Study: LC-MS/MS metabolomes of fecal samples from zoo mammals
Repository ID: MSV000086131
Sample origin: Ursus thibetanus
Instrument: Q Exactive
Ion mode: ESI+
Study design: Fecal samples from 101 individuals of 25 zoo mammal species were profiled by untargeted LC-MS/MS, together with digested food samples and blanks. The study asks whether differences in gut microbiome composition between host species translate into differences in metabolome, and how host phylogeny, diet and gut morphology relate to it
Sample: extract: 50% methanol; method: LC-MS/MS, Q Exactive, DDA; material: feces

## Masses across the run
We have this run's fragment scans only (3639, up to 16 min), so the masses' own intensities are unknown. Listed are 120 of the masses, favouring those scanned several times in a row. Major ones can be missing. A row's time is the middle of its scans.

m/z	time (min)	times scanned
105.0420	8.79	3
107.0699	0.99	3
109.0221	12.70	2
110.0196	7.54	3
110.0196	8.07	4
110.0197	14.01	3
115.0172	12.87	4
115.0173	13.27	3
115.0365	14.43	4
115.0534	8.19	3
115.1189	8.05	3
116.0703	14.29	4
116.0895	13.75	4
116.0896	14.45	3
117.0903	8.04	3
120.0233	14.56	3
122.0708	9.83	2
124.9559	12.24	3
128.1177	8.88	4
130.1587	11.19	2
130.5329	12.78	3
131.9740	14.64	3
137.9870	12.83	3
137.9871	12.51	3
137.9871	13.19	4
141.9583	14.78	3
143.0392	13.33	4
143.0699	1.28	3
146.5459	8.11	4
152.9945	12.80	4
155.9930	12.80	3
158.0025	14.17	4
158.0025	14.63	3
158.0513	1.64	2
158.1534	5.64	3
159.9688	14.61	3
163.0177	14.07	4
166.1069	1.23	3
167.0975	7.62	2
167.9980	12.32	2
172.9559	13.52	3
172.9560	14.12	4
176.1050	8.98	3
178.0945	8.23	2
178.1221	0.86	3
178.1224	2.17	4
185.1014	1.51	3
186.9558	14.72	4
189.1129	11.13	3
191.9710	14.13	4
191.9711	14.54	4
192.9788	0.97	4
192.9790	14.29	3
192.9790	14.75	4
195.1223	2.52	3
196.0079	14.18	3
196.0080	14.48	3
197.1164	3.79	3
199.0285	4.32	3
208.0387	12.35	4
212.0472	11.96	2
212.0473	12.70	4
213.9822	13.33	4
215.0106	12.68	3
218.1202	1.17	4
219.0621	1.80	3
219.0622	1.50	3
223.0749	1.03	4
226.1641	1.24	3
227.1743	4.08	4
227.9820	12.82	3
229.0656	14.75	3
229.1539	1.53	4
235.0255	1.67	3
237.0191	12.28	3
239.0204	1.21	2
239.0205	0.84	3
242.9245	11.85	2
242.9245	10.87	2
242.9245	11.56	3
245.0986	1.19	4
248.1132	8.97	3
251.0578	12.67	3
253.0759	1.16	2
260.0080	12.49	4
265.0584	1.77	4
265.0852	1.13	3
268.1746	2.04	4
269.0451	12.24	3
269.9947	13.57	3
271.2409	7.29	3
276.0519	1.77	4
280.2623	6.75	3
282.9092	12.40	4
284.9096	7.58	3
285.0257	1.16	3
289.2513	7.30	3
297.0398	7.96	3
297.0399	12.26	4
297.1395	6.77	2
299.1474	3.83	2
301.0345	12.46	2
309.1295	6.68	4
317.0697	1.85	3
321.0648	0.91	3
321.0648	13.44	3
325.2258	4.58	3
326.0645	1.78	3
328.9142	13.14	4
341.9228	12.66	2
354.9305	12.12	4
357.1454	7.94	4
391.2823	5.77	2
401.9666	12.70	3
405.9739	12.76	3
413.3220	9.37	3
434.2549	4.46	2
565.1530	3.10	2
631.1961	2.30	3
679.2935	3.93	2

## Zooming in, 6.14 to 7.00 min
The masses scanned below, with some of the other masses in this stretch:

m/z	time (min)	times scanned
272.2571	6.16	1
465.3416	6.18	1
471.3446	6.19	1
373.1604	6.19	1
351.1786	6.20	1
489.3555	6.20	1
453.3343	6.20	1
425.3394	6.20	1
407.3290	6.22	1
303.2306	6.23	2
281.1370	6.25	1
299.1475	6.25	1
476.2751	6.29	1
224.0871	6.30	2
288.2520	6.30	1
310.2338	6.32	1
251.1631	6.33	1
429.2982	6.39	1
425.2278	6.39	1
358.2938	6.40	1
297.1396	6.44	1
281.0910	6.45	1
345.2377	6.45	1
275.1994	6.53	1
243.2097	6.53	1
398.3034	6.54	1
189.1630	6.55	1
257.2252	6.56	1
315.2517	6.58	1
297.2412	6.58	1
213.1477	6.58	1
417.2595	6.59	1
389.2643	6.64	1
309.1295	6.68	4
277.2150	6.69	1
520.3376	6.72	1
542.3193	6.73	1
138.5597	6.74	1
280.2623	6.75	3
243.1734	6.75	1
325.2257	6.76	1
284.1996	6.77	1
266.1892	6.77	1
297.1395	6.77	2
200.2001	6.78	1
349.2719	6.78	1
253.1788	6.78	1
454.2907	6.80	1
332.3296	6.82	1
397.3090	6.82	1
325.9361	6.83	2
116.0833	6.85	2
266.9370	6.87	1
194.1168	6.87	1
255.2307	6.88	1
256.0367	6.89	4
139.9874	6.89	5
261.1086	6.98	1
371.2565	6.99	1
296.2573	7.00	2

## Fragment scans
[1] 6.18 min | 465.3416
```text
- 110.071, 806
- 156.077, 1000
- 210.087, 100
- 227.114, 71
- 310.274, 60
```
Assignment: Tentatively CCCCCCCCCCCCCCCC(=O)NCCC(=O)NC(Cc1cnc[nH]1)C(=O)O or a related isomer (C25H44N4O4, [M+H]+).
Peaks:
- 110.071: C5H8N3+
- 156.077: C6H10N3O2+
- 210.087: C9H12N3O3+
- 227.114: C9H15N4O3+
- 310.274: C19H36NO2+ (C6H9N3O2 lost)

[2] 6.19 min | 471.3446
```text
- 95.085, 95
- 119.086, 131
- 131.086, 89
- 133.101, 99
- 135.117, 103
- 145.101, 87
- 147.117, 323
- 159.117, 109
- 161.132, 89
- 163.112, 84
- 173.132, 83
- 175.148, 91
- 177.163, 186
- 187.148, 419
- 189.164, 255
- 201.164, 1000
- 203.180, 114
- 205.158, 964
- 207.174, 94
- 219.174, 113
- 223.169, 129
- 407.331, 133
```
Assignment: The ion is C30H47O4+.
Peaks:
- 95.085: C7H11+
- 119.086: C9H11+
- 131.086: C10H11+
- 133.101: C10H13+
- 135.117: C10H15+
- 145.101: C11H13+
- 147.117: C11H15+
- 159.117: C12H15+
- 161.132: C12H17+
- 163.112: C11H15O+
- 173.132: C13H17+
- 175.148: C13H19+
- 177.163: C13H21+
- 187.148: C14H19+
- 189.164: C14H21+
- 201.164: C15H21+
- 203.180: C15H23+
- 205.158: C14H21O+
- 207.174: C14H23O+
- 219.174: C15H23O+
- 223.169: C14H23O2+
- 407.331: C29H43O+ (CH2O2 + H2O lost)

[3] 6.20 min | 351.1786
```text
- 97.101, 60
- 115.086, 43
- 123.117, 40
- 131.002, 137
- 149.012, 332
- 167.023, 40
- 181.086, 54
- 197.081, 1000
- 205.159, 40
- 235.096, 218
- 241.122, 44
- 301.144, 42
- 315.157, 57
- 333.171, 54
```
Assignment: C19H27O6+; most likely C19H26O6 as [M+H]+. No structure assigned.
Peaks:
- 97.101: C7H13+
- 123.117: C9H15+
- 181.086: C10H13O3+ (C9H14O3 lost)
- 197.081: C10H13O4+ (C9H14O2 lost)
- 205.159: C14H21O+ (C5H6O5 lost)
- 235.096: C13H15O4+ (C6H12O2 lost)
- 241.122: C16H17O2+
- 301.144: C18H21O4+

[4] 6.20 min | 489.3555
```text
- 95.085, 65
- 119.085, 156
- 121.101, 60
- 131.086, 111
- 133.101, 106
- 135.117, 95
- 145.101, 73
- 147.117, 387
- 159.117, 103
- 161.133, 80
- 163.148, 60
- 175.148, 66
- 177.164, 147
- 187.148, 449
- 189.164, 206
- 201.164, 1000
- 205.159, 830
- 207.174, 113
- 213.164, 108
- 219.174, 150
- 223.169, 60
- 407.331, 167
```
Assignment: Level 3: C30H48O5 | [M+H]+ | euscaphic acid or isomer | CC1CCC2(C(=O)O)CCC3(C)C(=CCC4C5(C)CC(O)C(O)C(C)(C)C5CCC43C)C2C1(C)O The spectrum does not separate it from arjunic acid (CC1(C)CCC2(C(=O)O)CCC3(C)C(=CCC4C5(C)CC(O)C(O)C(C)(C)C5CCC43C)C2C1O).
Peaks:
- 119.085: C9H11+
- 121.101: C9H13+
- 131.086: C10H11+
- 133.101: C10H13+
- 135.117: C10H15+
- 145.101: C11H13+
- 147.117: C11H15+
- 159.117: C12H15+
- 161.133: C12H17+
- 175.148: C13H19+
- 177.164: C13H21+
- 187.148: C14H19+
- 189.164: C14H21+
- 201.164: C15H21+
- 205.159: C14H21O+
- 207.174: C14H23O+
- 213.164: C16H21+
- 219.174: C15H23O+
- 407.331: C29H43O+

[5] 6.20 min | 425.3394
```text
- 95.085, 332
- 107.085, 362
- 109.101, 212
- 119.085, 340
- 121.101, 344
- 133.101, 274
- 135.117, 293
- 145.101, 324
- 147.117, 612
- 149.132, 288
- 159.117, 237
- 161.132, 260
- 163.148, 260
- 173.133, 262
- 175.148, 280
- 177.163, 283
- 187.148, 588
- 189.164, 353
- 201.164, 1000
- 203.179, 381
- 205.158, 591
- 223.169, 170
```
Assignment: The ion is C29H45O2+. Likely class: Prenol lipids.
Peaks:
- 95.085: C7H11+
- 107.085: C8H11+
- 109.101: C8H13+
- 119.085: C9H11+
- 121.101: C9H13+
- 133.101: C10H13+
- 135.117: C10H15+
- 145.101: C11H13+
- 147.117: C11H15+
- 149.132: C11H17+
- 159.117: C12H15+
- 161.132: C12H17+
- 163.148: C12H19+
- 173.133: C13H17+
- 175.148: C13H19+
- 177.163: C13H21+
- 187.148: C14H19+
- 189.164: C14H21+
- 201.164: C15H21+
- 203.179: C15H23+
- 205.158: C14H21O+
- 223.169: C14H23O2+

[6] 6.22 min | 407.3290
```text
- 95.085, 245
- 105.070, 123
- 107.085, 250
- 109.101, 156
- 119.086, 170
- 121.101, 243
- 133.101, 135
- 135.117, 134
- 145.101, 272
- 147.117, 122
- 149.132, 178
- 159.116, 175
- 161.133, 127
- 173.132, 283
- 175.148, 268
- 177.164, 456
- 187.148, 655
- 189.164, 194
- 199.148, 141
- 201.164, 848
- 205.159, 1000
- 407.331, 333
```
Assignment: The ion is C29H43O+.
Peaks:
- 95.085: C7H11+
- 105.070: C8H9+
- 107.085: C8H11+
- 109.101: C8H13+
- 119.086: C9H11+
- 121.101: C9H13+
- 133.101: C10H13+
- 135.117: C10H15+
- 145.101: C11H13+
- 147.117: C11H15+
- 149.132: C11H17+
- 159.116: C12H15+
- 161.133: C12H17+
- 173.132: C13H17+
- 175.148: C13H19+
- 177.164: C13H21+
- 187.148: C14H19+
- 189.164: C14H21+
- 199.148: C15H19+
- 201.164: C15H21+
- 205.159: C14H21O+
- 407.331: precursor

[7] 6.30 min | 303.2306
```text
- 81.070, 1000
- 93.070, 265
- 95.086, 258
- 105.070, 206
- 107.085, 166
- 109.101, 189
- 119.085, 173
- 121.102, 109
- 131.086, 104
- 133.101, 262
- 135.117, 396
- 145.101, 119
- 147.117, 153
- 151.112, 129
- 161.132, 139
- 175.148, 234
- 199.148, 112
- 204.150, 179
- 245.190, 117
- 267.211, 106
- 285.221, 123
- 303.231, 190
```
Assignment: The ion is C20H31O2+.
Peaks:
- 81.070: C6H9+
- 93.070: C7H9+
- 95.086: C7H11+
- 105.070: C8H9+ (C12H22O2 lost)
- 107.085: C8H11+ (C12H20O2 lost)
- 109.101: C8H13+ (C12H18O2 lost)
- 119.085: C9H11+ (C11H20O2 lost)
- 121.102: C9H13+ (C11H18O2 lost)
- 131.086: C10H11+ (C10H20O2 lost)
- 133.101: C10H13+ (C10H18O2 lost)
- 135.117: C10H15+ (C10H16O2 lost)
- 145.101: C11H13+ (C9H18O2 lost)
- 147.117: C11H15+ (C9H16O2 lost)
- 151.112: C10H15O+ (C10H16O lost)
- 161.132: C12H17+ (C8H14O2 lost)
- 175.148: C13H19+ (C7H12O2 lost)
- 199.148: C15H19+ (C5H12O2 lost)
- 204.150: C14H20O+•
- 245.190: C17H25O+ (C3H6O lost)
- 267.211: C20H27+ (2 H2O lost)
- 285.221: C20H29O+ (H2O lost)
- 303.231: precursor

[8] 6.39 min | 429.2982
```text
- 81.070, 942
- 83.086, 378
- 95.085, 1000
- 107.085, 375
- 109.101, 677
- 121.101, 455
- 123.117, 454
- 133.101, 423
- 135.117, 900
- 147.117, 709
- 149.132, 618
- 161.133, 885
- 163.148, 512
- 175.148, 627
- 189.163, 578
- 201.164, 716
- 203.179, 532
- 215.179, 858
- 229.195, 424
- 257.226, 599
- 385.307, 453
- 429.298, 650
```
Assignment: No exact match. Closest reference: a known compound, CC(CC(O)C(=O)O)C1CCC2C3C(O)CC4CC(O)CCC4(C)C3CCC12C ([M+H-2H2O]+ 373.2737), shifted by +56.0262 (+C3H4O). (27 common, 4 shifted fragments) That gives C27H41O4+. The link is tentative.
Peaks:
- 95.085: C7H11+
- 107.085: C8H11+
- 109.101: C8H13+
- 121.101: C9H13+
- 123.117: C9H15+
- 133.101: C10H13+
- 135.117: C10H15+
- 147.117: C11H15+
- 149.132: C11H17+
- 161.133: C12H17+
- 163.148: C12H19+
- 175.148: C13H19+
- 189.163: C14H21+
- 201.164: C15H21+
- 203.179: C15H23+
- 215.179: C16H23+
- 229.195: C17H25+
- 257.226: C19H29+ (C8H12O4 lost)
- 429.298: precursor

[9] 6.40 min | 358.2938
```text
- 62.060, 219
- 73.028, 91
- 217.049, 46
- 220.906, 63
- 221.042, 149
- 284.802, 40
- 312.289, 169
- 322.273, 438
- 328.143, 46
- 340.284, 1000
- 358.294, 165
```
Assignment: The ion is C20H40NO4+.
Peaks:
- 62.060: C2H8NO+
- 73.028: C3H5O2+
- 312.289: C19H38NO2+ (CH2O2 lost)
- 322.273: C20H36NO2+ (2 H2O lost)
- 340.284: C20H38NO3+ (H2O lost)
- 358.294: precursor

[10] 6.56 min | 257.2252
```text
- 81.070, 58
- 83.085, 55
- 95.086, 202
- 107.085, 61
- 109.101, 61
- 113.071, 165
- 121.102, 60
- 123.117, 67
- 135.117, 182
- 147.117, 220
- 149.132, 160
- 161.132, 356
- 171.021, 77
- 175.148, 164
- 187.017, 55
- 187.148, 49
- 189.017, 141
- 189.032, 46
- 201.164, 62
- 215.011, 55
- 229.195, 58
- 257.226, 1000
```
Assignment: The ion is C19H29+.
Peaks:
- 81.070: C6H9+ (C13H20 lost)
- 83.085: C6H11+ (C13H18 lost)
- 95.086: C7H11+ (C12H18 lost)
- 107.085: C8H11+ (C11H18 lost)
- 109.101: C8H13+ (C11H16 lost)
- 121.102: C9H13+ (C10H16 lost)
- 123.117: C9H15+ (C10H14 lost)
- 135.117: C10H15+ (C9H14 lost)
- 147.117: C11H15+ (C8H14 lost)
- 149.132: C11H17+ (C8H12 lost)
- 161.132: C12H17+ (C7H12 lost)
- 175.148: C13H19+ (C6H10 lost)
- 187.148: C14H19+ (C5H10 lost)
- 201.164: C15H21+ (C4H8 lost)
- 229.195: C17H25+ (C2H4 lost)
- 257.226: precursor
Structure candidates, most likely first:
- Androstane-3,17-diol, CC12CCC3C(CCC4CC(O)CCC43C)C1CCC2O as [M+H-2H2O]+ 0.16
- CC12CCCC1C1CC=C3CC(O)CCC3(C)C1CC2 as [M+H-H2O]+ 0.09
- CC12CCCC=C1CCC1C2CCC2(C)C(O)CCC12 as [M+H-H2O]+ 0.09
- other 0.66

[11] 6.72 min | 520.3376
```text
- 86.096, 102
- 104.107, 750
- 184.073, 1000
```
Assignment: [M+H]+ of LPC 18:2, C26H50NO7P (rule-based lipid annotation).
Peaks:
- 86.096: C5H12N+
- 104.107: C5H14NO+
- 184.073: C5H15NO4P+

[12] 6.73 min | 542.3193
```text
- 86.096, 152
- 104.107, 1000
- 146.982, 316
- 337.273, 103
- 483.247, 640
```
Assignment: Comes out with scan 11, and the two masses fit one molecule, C26H50NO7P, as [M+H]+ there and [M+Na]+ here. The ion is then C26H50NNaO7P+.
Peaks:
- 86.096: C5H12N+
- 104.107: C5H14NO+
- 146.982: C2H5NaO4P+
- 337.273: C21H37O3+
- 483.247: C23H41NaO7P+ (C3H9N lost)

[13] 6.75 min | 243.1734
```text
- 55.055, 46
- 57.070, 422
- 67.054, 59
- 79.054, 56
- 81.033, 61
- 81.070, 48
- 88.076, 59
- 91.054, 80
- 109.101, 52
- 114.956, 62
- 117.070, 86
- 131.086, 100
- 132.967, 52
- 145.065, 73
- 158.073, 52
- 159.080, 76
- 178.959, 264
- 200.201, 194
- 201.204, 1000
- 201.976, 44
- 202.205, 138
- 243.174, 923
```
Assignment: Best ion formula, uncertain: C17H23O+.

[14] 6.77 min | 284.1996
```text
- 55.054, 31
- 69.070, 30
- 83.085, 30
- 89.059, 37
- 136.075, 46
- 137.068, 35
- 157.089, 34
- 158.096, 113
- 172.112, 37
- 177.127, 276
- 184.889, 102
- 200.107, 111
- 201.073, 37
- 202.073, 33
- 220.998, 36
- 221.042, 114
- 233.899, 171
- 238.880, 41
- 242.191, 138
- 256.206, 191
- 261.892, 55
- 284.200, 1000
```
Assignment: C19H26NO+; most likely C19H25NO as [M+H]+. No structure assigned.
Peaks:
- 55.054: C4H7+
- 69.070: C5H9+
- 83.085: C6H11+
- 136.075: C8H10NO+ (C11H16 lost)
- 157.089: C11H11N+•
- 158.096: C11H12N+ (C8H14O lost)
- 172.112: C12H14N+ (C7H12O lost)
- 177.127: C12H17O+ (C7H9N lost)
- 200.107: C13H14NO+ (C6H12 lost)
- 242.191: C17H24N+ (C2H2O lost)
- 256.206: C18H26N+ (CO lost)
- 284.200: precursor

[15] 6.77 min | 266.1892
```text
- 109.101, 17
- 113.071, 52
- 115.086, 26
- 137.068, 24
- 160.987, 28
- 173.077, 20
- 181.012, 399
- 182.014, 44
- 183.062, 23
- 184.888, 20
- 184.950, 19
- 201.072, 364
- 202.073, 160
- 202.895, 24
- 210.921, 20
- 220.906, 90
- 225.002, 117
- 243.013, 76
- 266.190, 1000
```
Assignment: Best ion formula, uncertain: C19H24N+. This ion alone may not settle the call. Some main peaks are unassigned, so the spectrum may be mixed.

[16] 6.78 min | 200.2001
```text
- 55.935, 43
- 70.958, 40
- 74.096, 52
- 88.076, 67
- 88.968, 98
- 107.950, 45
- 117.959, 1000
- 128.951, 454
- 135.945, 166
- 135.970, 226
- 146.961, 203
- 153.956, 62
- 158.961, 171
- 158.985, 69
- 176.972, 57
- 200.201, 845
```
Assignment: The ion is C12H26NO+. Some main peaks are unassigned, so the spectrum may be mixed.

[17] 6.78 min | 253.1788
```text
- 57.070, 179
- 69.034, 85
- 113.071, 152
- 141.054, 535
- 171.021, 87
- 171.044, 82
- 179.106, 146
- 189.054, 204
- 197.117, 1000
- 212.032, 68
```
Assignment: C15H25O3+; most likely C15H24O3 as [M+H]+. No structure assigned.
Peaks:
- 57.070: C4H9+ (C11H16O3 lost)
- 69.034: C4H5O+ (C11H20O2 lost)
- 141.054: C7H9O3+ (C8H16 lost)
- 179.106: C11H15O2+ (C4H10O lost)
- 197.117: C11H17O3+ (C4H8 lost)

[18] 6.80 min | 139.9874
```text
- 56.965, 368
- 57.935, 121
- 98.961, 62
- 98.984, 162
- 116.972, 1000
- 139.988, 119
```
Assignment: Reads as inorganic or metal-containing ion.

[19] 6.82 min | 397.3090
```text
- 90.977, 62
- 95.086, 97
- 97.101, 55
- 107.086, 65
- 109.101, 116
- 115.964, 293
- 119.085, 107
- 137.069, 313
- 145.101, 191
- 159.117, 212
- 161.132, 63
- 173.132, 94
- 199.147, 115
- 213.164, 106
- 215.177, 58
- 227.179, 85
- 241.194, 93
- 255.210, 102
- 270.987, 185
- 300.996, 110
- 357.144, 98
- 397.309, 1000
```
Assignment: The ion is C27H41O2+. A better scan would help confirm this.
Peaks:
- 95.086: C7H11+
- 97.101: C7H13+
- 107.086: C8H11+
- 109.101: C8H13+
- 119.085: C9H11+
- 145.101: C11H13+
- 159.117: C12H15+
- 161.132: C12H17+
- 173.132: C13H17+
- 199.147: C15H19+ (C12H22O2 lost)
- 213.164: C16H21+ (C11H20O2 lost)
- 227.179: C17H23+ (C10H18O2 lost)
- 255.210: C19H27+ (C8H14O2 lost)
- 397.309: precursor

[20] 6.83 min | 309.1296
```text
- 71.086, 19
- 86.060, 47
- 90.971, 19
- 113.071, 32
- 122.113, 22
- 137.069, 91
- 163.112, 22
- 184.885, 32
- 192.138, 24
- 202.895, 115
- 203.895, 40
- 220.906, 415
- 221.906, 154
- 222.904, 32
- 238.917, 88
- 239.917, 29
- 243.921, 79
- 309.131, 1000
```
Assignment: Small ions: 163.112 C11H15O+, 113.071 C5H9N2O+, 86.060 C4H8NO+.

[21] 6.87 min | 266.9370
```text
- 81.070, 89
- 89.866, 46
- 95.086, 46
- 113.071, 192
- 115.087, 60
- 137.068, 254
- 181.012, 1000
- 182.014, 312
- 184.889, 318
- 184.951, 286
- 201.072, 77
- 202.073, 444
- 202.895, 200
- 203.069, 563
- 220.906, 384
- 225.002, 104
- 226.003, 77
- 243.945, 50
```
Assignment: Reads as inorganic or metal-containing ion. A better scan would help confirm this.

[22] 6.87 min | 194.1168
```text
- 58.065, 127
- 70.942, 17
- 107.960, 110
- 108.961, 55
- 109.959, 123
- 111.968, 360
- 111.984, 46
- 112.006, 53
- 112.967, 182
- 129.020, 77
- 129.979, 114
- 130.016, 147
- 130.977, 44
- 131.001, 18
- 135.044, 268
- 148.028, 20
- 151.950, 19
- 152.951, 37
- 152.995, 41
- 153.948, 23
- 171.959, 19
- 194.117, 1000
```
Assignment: Best ion formula, uncertain: C11H16NO2+.

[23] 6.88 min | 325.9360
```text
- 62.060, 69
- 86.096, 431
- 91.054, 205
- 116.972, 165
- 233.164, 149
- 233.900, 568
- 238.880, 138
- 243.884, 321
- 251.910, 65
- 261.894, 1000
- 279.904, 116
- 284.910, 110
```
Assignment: Reads as inorganic or metal-containing ion.

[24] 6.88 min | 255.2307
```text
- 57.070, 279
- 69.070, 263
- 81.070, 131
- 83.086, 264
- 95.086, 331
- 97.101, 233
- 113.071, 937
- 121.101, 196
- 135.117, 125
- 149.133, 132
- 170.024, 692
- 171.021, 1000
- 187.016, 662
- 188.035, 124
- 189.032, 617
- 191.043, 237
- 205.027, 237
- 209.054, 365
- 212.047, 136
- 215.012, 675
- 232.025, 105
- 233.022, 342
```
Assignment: The ion is C16H31O2+. Some main peaks are unassigned, so the spectrum may be mixed.

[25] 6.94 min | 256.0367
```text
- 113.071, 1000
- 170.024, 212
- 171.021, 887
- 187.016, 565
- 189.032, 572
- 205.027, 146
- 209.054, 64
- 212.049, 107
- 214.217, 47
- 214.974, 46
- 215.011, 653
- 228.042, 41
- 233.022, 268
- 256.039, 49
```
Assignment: Neutral losses: CO2 to 212.049. Small ions: 113.071 C5H9N2O+.

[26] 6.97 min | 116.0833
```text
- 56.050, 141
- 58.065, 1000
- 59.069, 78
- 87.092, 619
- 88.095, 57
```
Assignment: Small ions: 58.065 C3H8N+, 56.050 C3H6N+.

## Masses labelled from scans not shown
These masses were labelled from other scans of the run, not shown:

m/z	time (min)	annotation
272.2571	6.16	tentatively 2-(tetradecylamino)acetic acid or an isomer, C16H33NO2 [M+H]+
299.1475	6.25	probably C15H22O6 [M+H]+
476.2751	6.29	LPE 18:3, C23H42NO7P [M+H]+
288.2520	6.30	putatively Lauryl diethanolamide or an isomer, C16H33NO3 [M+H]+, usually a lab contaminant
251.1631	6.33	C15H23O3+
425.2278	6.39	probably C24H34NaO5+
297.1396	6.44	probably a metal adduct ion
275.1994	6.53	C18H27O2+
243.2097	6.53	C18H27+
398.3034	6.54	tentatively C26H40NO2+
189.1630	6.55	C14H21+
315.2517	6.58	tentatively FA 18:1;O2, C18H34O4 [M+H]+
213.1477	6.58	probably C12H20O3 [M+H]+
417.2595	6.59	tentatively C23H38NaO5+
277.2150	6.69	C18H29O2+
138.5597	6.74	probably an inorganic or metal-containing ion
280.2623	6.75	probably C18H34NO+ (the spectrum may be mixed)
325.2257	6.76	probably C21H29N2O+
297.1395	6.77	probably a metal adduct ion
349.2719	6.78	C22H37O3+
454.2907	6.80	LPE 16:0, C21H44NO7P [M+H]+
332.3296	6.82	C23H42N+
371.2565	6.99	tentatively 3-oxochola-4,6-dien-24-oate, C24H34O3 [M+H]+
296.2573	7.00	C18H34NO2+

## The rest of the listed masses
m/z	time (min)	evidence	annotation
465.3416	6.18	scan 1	tentatively CCCCCCCCCCCCCCCC(=O)NCCC(=O)NC(Cc1cnc[nH]1)C(=O)O or an isomer, C25H44N4O4 [M+H]+
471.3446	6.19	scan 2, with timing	probably [M+H-H2O]+ of the molecule that gives 489.3555 (tentatively euscaphic acid or an isomer)
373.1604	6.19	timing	probably [M+Na]+ of the molecule that gives 351.1786 (C19H26O6)
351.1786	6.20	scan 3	probably C19H26O6 [M+H]+
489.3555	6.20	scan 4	tentatively euscaphic acid or an isomer, C30H48O5 [M+H]+
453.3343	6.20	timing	probably [M+H-2H2O]+ of the molecule that gives 489.3555 (tentatively euscaphic acid or an isomer)
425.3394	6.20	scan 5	C29H45O2+
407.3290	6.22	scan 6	C29H43O+
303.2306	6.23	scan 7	C20H31O2+
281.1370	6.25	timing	probably [M+H-H2O]+ of the molecule that gives 299.1475 (C15H22O6)
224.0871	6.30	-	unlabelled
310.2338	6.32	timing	probably [M+Na]+ of the molecule that gives 288.2520 (putatively Lauryl diethanolamide or an isomer), usually a lab contaminant
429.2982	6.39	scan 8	C27H41O4+
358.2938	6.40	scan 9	C20H40NO4+
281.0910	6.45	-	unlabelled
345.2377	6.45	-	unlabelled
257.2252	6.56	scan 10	C19H29+
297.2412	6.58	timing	probably [M+H-H2O]+ of the molecule that gives 315.2517 (tentatively FA 18:1;O2)
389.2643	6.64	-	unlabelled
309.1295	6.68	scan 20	unlabelled
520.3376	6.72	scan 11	LPC 18:2, C26H50NO7P [M+H]+
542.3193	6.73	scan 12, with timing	probably [M+Na]+ of the molecule that gives 520.3376 (LPC 18:2)
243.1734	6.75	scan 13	tentatively C17H23O+
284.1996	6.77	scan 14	probably C19H25NO [M+H]+
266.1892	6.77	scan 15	tentatively C19H24N+ (the spectrum may be mixed)
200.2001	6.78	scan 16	probably C12H26NO+ (the spectrum may be mixed)
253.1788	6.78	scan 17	probably C15H24O3 [M+H]+
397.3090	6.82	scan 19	probably C27H41O2+
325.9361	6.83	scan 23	probably an inorganic or metal-containing ion
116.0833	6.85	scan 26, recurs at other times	unlabelled (perhaps background, or a peak's tail)
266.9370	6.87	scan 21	probably an inorganic or metal-containing ion
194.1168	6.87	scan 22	tentatively C11H16NO2+
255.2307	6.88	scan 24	probably C16H31O2+ (the spectrum may be mixed)
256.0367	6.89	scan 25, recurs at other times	unlabelled (perhaps background, or a peak's tail)
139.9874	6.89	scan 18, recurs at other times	probably an inorganic or metal-containing ion (perhaps background, or a peak's tail)
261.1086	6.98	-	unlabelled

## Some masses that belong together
- At 6.20 min, 2 masses probably come from one molecule, C19H26O6: 351.1786 [M+H]+ and 373.1604 [M+Na]+.
- At 6.20 min, 3 masses probably come from one molecule, tentatively euscaphic acid or an isomer (C30H48O5): 489.3555 [M+H]+, 471.3446 [M+H-H2O]+ and 453.3343 [M+H-2H2O]+.
- At 6.25 min, 2 masses probably come from one molecule, C15H22O6: 299.1475 [M+H]+ and 281.1370 [M+H-H2O]+.
- At 6.30 min, 2 masses probably come from one molecule, putatively Lauryl diethanolamide or an isomer (C16H33NO3), usually a lab contaminant: 288.2520 [M+H]+ and 310.2338 [M+Na]+.
- At 6.58 min, 2 masses probably come from one molecule, tentatively FA 18:1;O2 (C18H34O4): 315.2517 [M+H]+ and 297.2412 [M+H-H2O]+.
- At 6.72 min, 2 masses probably come from one molecule, LPC 18:2 (C26H50NO7P): 520.3376 [M+H]+ and 542.3193 [M+Na]+.